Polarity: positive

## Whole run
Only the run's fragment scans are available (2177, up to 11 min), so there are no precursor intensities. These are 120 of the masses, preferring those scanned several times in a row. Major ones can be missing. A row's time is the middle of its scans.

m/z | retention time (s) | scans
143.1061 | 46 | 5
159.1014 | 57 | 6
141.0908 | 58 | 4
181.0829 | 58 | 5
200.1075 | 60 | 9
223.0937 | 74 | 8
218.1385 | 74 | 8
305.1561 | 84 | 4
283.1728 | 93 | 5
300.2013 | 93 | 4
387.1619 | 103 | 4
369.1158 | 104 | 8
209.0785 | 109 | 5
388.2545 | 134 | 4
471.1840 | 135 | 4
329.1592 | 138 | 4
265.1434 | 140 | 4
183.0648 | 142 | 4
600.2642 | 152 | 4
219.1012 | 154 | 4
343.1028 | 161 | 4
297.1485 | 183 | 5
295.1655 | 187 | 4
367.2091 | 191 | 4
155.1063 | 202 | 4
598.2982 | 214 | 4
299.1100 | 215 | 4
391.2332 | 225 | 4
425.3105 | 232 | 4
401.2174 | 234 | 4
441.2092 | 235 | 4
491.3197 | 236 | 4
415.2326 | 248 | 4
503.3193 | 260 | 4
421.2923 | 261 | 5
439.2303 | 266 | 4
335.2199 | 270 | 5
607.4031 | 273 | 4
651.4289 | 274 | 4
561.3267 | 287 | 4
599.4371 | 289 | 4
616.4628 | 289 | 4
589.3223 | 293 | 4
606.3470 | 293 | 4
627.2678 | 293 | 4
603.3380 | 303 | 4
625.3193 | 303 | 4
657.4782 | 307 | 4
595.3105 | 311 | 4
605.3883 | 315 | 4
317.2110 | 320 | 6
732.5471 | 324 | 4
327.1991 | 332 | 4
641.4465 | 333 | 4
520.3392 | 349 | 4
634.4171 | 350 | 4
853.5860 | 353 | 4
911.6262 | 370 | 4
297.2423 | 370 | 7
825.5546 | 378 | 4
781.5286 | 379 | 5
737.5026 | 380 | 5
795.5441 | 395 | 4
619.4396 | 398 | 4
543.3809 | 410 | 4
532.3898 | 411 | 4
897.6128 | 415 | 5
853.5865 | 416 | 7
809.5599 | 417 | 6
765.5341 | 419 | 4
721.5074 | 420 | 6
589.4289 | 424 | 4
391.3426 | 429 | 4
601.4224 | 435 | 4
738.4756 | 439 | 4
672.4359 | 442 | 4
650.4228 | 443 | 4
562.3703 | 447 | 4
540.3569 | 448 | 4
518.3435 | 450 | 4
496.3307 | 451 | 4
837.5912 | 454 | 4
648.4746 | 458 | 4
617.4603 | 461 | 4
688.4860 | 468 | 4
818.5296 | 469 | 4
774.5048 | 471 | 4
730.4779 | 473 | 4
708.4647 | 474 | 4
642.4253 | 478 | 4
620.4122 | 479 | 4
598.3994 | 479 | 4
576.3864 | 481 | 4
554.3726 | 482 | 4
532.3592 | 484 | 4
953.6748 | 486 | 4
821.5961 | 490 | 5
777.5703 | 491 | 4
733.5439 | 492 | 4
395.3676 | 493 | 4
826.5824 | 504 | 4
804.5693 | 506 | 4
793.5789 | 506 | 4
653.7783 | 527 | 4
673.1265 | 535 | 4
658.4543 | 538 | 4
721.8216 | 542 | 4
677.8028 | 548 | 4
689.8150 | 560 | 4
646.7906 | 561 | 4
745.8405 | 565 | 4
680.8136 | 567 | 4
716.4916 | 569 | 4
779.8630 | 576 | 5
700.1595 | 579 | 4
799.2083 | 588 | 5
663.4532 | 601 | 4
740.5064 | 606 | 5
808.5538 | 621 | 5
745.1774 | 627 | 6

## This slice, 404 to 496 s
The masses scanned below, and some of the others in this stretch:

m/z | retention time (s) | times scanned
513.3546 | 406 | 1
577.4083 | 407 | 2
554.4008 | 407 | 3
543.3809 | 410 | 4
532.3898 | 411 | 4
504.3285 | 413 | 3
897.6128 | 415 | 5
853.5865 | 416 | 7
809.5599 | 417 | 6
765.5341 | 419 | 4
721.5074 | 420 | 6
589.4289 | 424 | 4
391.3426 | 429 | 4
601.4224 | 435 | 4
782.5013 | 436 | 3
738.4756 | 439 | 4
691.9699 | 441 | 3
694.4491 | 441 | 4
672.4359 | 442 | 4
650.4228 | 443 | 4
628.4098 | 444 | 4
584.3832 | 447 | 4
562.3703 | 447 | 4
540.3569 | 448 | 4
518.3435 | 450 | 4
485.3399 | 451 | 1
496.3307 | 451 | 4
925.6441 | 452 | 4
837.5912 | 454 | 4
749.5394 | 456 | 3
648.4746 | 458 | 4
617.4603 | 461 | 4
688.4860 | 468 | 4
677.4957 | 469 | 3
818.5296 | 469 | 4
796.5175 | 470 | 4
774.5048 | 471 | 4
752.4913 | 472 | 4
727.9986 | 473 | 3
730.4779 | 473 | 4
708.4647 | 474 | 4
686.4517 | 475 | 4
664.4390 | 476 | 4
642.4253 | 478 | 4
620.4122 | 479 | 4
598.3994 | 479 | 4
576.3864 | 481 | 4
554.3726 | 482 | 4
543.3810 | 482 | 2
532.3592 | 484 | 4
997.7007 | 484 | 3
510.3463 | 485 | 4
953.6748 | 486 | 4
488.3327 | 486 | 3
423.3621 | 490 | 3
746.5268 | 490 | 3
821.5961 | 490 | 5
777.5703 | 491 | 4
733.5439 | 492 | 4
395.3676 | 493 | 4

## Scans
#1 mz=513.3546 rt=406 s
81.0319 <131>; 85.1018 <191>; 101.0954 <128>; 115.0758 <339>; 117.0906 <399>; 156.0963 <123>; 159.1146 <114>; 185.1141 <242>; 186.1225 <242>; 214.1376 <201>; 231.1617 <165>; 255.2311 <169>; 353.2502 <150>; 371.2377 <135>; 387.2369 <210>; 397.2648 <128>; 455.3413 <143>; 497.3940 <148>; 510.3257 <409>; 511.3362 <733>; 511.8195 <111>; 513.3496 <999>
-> Fragments with one fitting formula: 115.0758 C6H11O2+, 85.1018 C6H13+.

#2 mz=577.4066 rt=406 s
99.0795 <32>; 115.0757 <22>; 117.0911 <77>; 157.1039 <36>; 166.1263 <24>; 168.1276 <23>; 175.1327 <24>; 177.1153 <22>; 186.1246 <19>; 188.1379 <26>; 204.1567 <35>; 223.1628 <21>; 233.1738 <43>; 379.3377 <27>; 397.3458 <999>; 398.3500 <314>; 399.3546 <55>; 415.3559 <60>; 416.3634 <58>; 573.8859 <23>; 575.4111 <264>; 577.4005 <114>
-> Tentative composition C34H57O7+. This scan alone may not settle the call. Estimated probability 0.81.
Ranked candidates for C34H56O7 [M+H]+:
CC1CCC2(CC3CC4C5CCC6CC(OC7OC(CO)C(O)C(O)C7O)CCC6(C)C5CCC4(C)C3C2C)OC1 (10%)
CC(C)C(C)CCC(C)C1CCC2C3CC=C4CC(OC5OC(CO)C(O)C(O)C5O)CCC4(C)C3C(=O)CC12C (9%)
not listed (81%)

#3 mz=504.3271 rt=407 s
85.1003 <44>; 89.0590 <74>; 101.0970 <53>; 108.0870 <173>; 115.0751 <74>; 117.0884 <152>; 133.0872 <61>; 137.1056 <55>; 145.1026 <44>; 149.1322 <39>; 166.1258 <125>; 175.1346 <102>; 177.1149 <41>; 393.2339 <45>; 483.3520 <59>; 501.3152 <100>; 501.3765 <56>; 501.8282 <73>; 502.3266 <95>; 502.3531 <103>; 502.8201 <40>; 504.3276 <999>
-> Fragments with one fitting formula: 149.1322 C11H17+, 115.0751 C6H11O2+, 89.0590 C4H9O2+, 85.1003 C6H13+. Commonly read as 89.0590 (polyethylene glycol unit), though other structures fit.

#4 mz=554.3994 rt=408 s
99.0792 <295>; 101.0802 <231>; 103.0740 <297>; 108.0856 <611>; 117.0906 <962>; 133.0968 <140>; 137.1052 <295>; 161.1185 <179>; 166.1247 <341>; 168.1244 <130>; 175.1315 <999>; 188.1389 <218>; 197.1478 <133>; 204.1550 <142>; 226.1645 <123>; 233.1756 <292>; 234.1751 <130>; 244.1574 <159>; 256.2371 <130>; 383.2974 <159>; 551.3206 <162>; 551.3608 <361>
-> Fragments with one fitting formula: 133.0968 C5H13N2O2+.

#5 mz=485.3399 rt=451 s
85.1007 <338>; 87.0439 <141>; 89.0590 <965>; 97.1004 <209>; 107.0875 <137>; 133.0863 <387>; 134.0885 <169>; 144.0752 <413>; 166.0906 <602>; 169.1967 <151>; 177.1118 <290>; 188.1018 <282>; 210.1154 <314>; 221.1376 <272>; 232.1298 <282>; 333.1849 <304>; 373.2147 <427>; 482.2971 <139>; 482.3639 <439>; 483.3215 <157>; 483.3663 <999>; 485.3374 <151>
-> Fragments with one fitting formula: 133.0863 C6H13O3+, 97.1004 C7H13+, 89.0590 C4H9O2+, 87.0439 C4H7O2+, 85.1007 C6H13+. Commonly read as 133.0863 (polyethylene glycol unit), 89.0590 (polyethylene glycol unit), though other structures fit.

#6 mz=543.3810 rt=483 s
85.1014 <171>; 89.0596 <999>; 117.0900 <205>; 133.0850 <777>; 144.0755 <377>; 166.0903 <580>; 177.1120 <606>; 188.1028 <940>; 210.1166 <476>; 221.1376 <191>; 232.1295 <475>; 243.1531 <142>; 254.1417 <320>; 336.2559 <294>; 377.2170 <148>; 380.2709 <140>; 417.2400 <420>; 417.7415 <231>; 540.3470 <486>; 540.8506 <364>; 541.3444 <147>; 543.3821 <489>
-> Fragments with one fitting formula: 144.0755 C5H10N3O2+, 89.0596 C4H9O2+, 85.1014 C6H13+. Commonly read as 89.0596 (polyethylene glycol unit), though other structures fit.

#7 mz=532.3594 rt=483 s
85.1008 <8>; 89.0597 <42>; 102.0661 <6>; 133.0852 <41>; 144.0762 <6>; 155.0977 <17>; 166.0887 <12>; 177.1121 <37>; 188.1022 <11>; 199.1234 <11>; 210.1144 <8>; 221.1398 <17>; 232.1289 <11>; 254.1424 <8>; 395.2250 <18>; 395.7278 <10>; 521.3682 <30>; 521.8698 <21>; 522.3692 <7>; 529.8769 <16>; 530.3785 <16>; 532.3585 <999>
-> Fragments with one fitting formula: 144.0762 C5H10N3O2+, 89.0597 C4H9O2+, 85.1008 C6H13+. Commonly read as 89.0597 (polyethylene glycol unit), though other structures fit.

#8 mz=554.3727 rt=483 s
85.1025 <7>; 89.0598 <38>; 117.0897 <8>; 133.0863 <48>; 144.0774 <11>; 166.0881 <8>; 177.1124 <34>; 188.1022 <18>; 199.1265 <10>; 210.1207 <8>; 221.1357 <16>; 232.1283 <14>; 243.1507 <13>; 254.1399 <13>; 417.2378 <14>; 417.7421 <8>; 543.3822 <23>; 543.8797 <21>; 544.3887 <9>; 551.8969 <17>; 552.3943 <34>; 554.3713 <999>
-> Fragments with one fitting formula: 133.0863 C6H13O3+, 89.0598 C4H9O2+. Commonly read as 133.0863 (polyethylene glycol unit), 89.0598 (polyethylene glycol unit), though other structures fit.

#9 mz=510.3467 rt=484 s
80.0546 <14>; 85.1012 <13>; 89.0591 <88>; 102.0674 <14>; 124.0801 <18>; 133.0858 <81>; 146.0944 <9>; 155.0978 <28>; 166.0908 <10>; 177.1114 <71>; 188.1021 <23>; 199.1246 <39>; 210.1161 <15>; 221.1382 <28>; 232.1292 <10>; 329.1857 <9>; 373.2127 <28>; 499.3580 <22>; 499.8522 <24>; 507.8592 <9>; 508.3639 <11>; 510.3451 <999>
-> Tentative composition C25H54NO5P2+. This scan alone may not settle the call.

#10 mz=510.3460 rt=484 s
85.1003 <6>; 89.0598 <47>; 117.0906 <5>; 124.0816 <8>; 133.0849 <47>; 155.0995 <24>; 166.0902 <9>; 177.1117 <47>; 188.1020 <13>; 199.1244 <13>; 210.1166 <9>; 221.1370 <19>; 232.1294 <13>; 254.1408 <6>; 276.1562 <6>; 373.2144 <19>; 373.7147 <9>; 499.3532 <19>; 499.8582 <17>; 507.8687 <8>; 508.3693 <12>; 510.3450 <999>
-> Tentative composition C25H54NO5P2+. This scan alone may not settle the call.

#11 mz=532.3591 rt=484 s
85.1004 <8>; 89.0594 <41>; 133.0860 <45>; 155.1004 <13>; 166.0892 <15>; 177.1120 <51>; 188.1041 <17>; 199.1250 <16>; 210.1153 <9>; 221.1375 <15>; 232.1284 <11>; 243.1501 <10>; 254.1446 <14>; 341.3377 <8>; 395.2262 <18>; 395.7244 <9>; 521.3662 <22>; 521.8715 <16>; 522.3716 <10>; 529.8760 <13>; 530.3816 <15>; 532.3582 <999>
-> Fragments with one fitting formula: 133.0860 C6H13O3+, 89.0594 C4H9O2+, 85.1004 C6H13+. Commonly read as 133.0860 (polyethylene glycol unit), 89.0594 (polyethylene glycol unit), though other structures fit.

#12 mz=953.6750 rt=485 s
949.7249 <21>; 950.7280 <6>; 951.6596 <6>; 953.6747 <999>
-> Tentative composition C48H98NaO16+. Another ion of the same compound would help confirm this.

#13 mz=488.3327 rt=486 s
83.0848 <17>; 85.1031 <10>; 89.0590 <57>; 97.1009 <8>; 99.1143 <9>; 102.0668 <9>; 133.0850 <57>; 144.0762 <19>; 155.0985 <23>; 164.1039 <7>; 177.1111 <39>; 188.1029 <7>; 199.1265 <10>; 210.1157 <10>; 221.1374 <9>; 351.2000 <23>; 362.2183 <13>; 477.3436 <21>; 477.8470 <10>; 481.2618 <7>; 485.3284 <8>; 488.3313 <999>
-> Fragments with one fitting formula: 144.0762 C5H10N3O2+, 97.1009 C7H13+, 89.0590 C4H9O2+, 83.0848 C6H11+. Commonly read as 89.0590 (polyethylene glycol unit), though other structures fit.

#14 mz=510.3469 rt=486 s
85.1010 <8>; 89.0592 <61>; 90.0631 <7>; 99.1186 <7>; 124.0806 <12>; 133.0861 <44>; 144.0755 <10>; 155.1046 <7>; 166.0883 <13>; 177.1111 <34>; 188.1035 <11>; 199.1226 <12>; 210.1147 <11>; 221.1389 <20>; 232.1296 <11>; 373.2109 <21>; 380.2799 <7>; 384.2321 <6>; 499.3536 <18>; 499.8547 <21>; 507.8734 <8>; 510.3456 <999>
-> Tentative composition C25H54NO5P2+. This scan alone may not settle the call.

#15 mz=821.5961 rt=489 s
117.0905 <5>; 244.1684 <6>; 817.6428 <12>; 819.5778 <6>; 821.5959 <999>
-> Tentative composition C42H86NaO13+. Another ion of the same compound would help confirm this.

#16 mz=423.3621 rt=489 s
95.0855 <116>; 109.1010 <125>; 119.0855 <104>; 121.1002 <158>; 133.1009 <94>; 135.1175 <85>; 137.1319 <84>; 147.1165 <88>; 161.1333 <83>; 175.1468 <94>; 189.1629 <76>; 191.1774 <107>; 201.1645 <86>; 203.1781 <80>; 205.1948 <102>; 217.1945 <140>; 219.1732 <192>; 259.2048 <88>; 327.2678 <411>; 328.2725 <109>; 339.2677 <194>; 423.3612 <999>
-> Assigned ions: 339.2677 C24H35O+, 327.2678 C23H35O+, 219.1732 C15H23O+, 121.1002 C9H13+. Ion C30H47O+, likely [M+H]+ of C30H46O; structure open. Estimated probability 0.84.

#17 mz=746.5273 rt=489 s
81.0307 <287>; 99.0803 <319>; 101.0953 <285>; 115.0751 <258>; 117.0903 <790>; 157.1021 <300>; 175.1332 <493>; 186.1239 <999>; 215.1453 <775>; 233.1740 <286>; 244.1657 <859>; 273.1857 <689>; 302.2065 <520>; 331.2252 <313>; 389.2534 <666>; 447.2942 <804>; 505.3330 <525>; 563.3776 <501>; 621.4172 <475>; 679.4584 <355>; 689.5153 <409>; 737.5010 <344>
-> Fragments with one fitting formula: 115.0751 C6H11O2+, 99.0803 C6H11O+.

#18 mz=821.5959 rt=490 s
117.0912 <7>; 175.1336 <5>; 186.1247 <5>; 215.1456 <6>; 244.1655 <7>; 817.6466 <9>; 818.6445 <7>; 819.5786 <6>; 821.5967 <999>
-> Tentative composition C42H86NaO13+. Another ion of the same compound would help confirm this.

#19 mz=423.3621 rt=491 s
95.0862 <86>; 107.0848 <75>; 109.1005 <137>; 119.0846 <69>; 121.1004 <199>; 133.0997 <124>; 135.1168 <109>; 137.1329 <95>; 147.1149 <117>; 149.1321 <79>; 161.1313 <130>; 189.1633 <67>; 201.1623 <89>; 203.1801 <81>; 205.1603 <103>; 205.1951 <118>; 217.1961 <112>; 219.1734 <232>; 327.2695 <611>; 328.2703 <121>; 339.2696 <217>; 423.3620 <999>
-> Ion C30H47O+, likely [M+H]+ of C30H46O; structure open. Estimated probability 0.84.

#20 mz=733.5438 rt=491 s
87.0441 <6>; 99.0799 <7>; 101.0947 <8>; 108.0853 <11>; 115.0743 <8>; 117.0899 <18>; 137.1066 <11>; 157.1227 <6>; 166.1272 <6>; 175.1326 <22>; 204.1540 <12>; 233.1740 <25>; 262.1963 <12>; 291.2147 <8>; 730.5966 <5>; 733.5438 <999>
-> Ion C38H78NaO11+, likely [M+Na]+ of C38H78O11; structure open. Another ion of the same compound would help confirm this. Estimated probability 0.75.

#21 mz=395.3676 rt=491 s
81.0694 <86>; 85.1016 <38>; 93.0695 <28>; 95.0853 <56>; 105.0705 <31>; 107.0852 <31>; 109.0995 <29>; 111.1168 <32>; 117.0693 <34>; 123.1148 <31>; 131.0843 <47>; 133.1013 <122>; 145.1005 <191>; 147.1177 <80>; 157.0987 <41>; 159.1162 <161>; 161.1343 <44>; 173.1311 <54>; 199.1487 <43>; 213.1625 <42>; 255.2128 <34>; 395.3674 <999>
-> Fragments: 159.1162 C12H15+, 145.1005 C11H13+. Tentative composition C29H47+. Estimated probability 0.88. Class: Steroids and steroid derivatives.
Ranked candidates:
Ikshusterol, CCC(CCC(C)C1CCC2C3C(O)C=C4CC(O)CCC4(C)C3CCC12C)C(C)C as [M+H-2H2O]+ (19%)
Stigmast-4-ene-3,6-diol, CCC(CCC(C)C1CCC2C3CC(O)C4=CC(O)CCC4(C)C3CCC12C)C(C)C as [M+H-2H2O]+ (4%)
CCC(CCC(C)C1CCC2C3C=CC4=CC=CCC4(C)C3CCC12C)C(C)C as [M+H]+ (4%)
not listed (73%)

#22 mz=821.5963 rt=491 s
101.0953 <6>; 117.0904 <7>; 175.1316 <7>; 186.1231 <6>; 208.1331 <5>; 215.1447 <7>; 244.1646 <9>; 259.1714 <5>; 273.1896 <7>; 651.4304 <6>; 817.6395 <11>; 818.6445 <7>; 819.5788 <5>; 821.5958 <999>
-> Tentative composition C42H86NaO13+. Another ion of the same compound would help confirm this.

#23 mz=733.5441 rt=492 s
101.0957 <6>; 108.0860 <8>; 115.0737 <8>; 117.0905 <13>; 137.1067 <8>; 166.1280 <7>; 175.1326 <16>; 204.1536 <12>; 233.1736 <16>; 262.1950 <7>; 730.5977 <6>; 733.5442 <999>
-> Tentative composition C38H78NaO11+. Another ion of the same compound would help confirm this.

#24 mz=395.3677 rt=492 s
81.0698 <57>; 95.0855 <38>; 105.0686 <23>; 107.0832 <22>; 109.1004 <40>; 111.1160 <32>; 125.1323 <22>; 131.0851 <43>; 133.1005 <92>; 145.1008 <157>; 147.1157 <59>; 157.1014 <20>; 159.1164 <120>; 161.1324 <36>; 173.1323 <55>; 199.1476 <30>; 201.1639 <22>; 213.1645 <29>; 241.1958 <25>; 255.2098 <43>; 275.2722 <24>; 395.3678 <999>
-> Fragments: 159.1164 C12H15+, 145.1008 C11H13+, 133.1005 C10H13+. Tentative composition C29H47+. Estimated probability 0.88. Class: Steroids and steroid derivatives.
Ranked candidates:
Ikshusterol, CCC(CCC(C)C1CCC2C3C(O)C=C4CC(O)CCC4(C)C3CCC12C)C(C)C as [M+H-2H2O]+ (19%)
Stigmast-4-ene-3,6-diol, CCC(CCC(C)C1CCC2C3CC(O)C4=CC(O)CCC4(C)C3CCC12C)C(C)C as [M+H-2H2O]+ (4%)
CCC(CCC(C)C1CCC2C3C=CC4=CC=CCC4(C)C3CCC12C)C(C)C as [M+H]+ (4%)
not listed (73%)

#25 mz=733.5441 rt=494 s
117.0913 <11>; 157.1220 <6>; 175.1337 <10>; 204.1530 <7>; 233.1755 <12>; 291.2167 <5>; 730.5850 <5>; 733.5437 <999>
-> Tentatively CCCCCCCCCCCCCCCCCCOCCOCCOCCOCCOCCOCCOCCOCCOCCOCCO or a related isomer (C38H78O11, [M+Na]+). Estimated probability 0.50. Class: Organooxygen compounds. Another ion of the same compound would help confirm this.

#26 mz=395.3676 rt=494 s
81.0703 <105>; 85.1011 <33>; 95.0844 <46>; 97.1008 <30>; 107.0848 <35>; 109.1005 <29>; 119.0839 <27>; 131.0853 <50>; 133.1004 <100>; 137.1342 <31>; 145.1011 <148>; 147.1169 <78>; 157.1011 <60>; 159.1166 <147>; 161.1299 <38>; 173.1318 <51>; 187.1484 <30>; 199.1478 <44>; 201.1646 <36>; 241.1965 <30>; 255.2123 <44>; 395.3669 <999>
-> Tentative composition C29H47+. Estimated probability 0.88. Class: Steroids and steroid derivatives.
Ranked candidates:
Ikshusterol, CCC(CCC(C)C1CCC2C3C(O)C=C4CC(O)CCC4(C)C3CCC12C)C(C)C as [M+H-2H2O]+ (19%)
Stigmast-4-ene-3,6-diol, CCC(CCC(C)C1CCC2C3CC(O)C4=CC(O)CCC4(C)C3CCC12C)C(C)C as [M+H-2H2O]+ (4%)
CCC(CCC(C)C1CCC2C3C=CC4=CC=CCC4(C)C3CCC12C)C(C)C as [M+H]+ (4%)
not listed (73%)

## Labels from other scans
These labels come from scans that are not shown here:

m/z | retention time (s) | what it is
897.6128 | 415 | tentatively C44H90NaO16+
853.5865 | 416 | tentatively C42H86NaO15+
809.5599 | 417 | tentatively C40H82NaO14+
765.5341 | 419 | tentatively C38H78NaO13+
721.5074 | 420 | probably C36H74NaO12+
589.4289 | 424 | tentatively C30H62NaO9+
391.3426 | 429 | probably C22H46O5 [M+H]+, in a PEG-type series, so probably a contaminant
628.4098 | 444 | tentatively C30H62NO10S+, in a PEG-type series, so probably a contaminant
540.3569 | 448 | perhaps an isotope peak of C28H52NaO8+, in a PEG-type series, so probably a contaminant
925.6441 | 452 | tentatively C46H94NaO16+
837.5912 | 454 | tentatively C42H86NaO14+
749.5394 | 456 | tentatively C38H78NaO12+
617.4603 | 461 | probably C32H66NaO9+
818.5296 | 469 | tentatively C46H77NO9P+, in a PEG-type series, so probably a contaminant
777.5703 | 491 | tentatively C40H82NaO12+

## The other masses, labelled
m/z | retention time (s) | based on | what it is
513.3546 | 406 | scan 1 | not assigned
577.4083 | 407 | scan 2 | tentatively C34H57O7+
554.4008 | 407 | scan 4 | not assigned
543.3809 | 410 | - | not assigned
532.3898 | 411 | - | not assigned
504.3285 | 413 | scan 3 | not assigned
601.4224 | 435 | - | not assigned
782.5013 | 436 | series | probably a PEG-type polymer or detergent, in a series 44.026 Da apart in neutral mass
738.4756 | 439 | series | probably a PEG-type polymer or detergent, in a series 44.026 Da apart in neutral mass
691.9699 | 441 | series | probably a PEG-type polymer or detergent, in a series 44.026 Da apart in neutral mass
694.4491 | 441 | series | probably a PEG-type polymer or detergent, in a series 44.026 Da apart in neutral mass
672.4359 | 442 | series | probably a PEG-type polymer or detergent, in a series 44.026 Da apart in neutral mass
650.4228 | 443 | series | probably a PEG-type polymer or detergent, in a series 44.026 Da apart in neutral mass
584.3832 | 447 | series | probably a PEG-type polymer or detergent, in a series 44.026 Da apart in neutral mass
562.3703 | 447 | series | probably a PEG-type polymer or detergent, in a series 44.026 Da apart in neutral mass
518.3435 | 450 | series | probably a PEG-type polymer or detergent, in a series 44.026 Da apart in neutral mass
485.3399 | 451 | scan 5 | not assigned
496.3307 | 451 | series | probably a PEG-type polymer or detergent, in a series 44.026 Da apart in neutral mass
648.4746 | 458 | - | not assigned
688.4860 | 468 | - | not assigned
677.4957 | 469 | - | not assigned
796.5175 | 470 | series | probably a PEG-type polymer or detergent, in a series 44.026 Da apart in neutral mass
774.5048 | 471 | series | probably a PEG-type polymer or detergent, in a series 44.026 Da apart in neutral mass
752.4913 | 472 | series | probably a PEG-type polymer or detergent, in a series 44.026 Da apart in neutral mass
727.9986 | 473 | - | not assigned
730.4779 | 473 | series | probably a PEG-type polymer or detergent, in a series 44.026 Da apart in neutral mass
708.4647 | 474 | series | probably a PEG-type polymer or detergent, in a series 44.026 Da apart in neutral mass
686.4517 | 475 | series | probably a PEG-type polymer or detergent, in a series 44.026 Da apart in neutral mass
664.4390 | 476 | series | probably a PEG-type polymer or detergent, in a series 44.026 Da apart in neutral mass
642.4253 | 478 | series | probably a PEG-type polymer or detergent, in a series 44.026 Da apart in neutral mass
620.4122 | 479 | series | probably a PEG-type polymer or detergent, in a series 44.026 Da apart in neutral mass
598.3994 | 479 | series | probably a PEG-type polymer or detergent, in a series 44.026 Da apart in neutral mass
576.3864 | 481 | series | probably a PEG-type polymer or detergent, in a series 44.026 Da apart in neutral mass
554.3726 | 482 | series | probably a PEG-type polymer or detergent, in a series 44.026 Da apart in neutral mass
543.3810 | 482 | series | probably a PEG-type polymer or detergent, in a series 44.026 Da apart in neutral mass
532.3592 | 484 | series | probably a PEG-type polymer or detergent, in a series 44.026 Da apart in neutral mass
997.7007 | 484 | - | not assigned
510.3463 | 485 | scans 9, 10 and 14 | tentatively C25H54NO5P2+, in a PEG-type series, so probably a contaminant
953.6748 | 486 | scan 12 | tentatively C48H98NaO16+
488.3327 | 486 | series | probably a PEG-type polymer or detergent, in a series 44.026 Da apart in neutral mass
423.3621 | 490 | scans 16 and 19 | probably C30H46O [M+H]+
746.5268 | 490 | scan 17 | not assigned
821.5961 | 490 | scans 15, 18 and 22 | tentatively C42H86NaO13+
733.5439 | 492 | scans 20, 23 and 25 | tentatively CCCCCCCCCCCCCCCCCCOCCOCCOCCOCCOCCOCCOCCOCCOCCOCCO or an isomer, C38H78O11 [M+Na]+, usually a lab contaminant
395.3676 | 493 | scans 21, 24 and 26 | tentatively C29H47+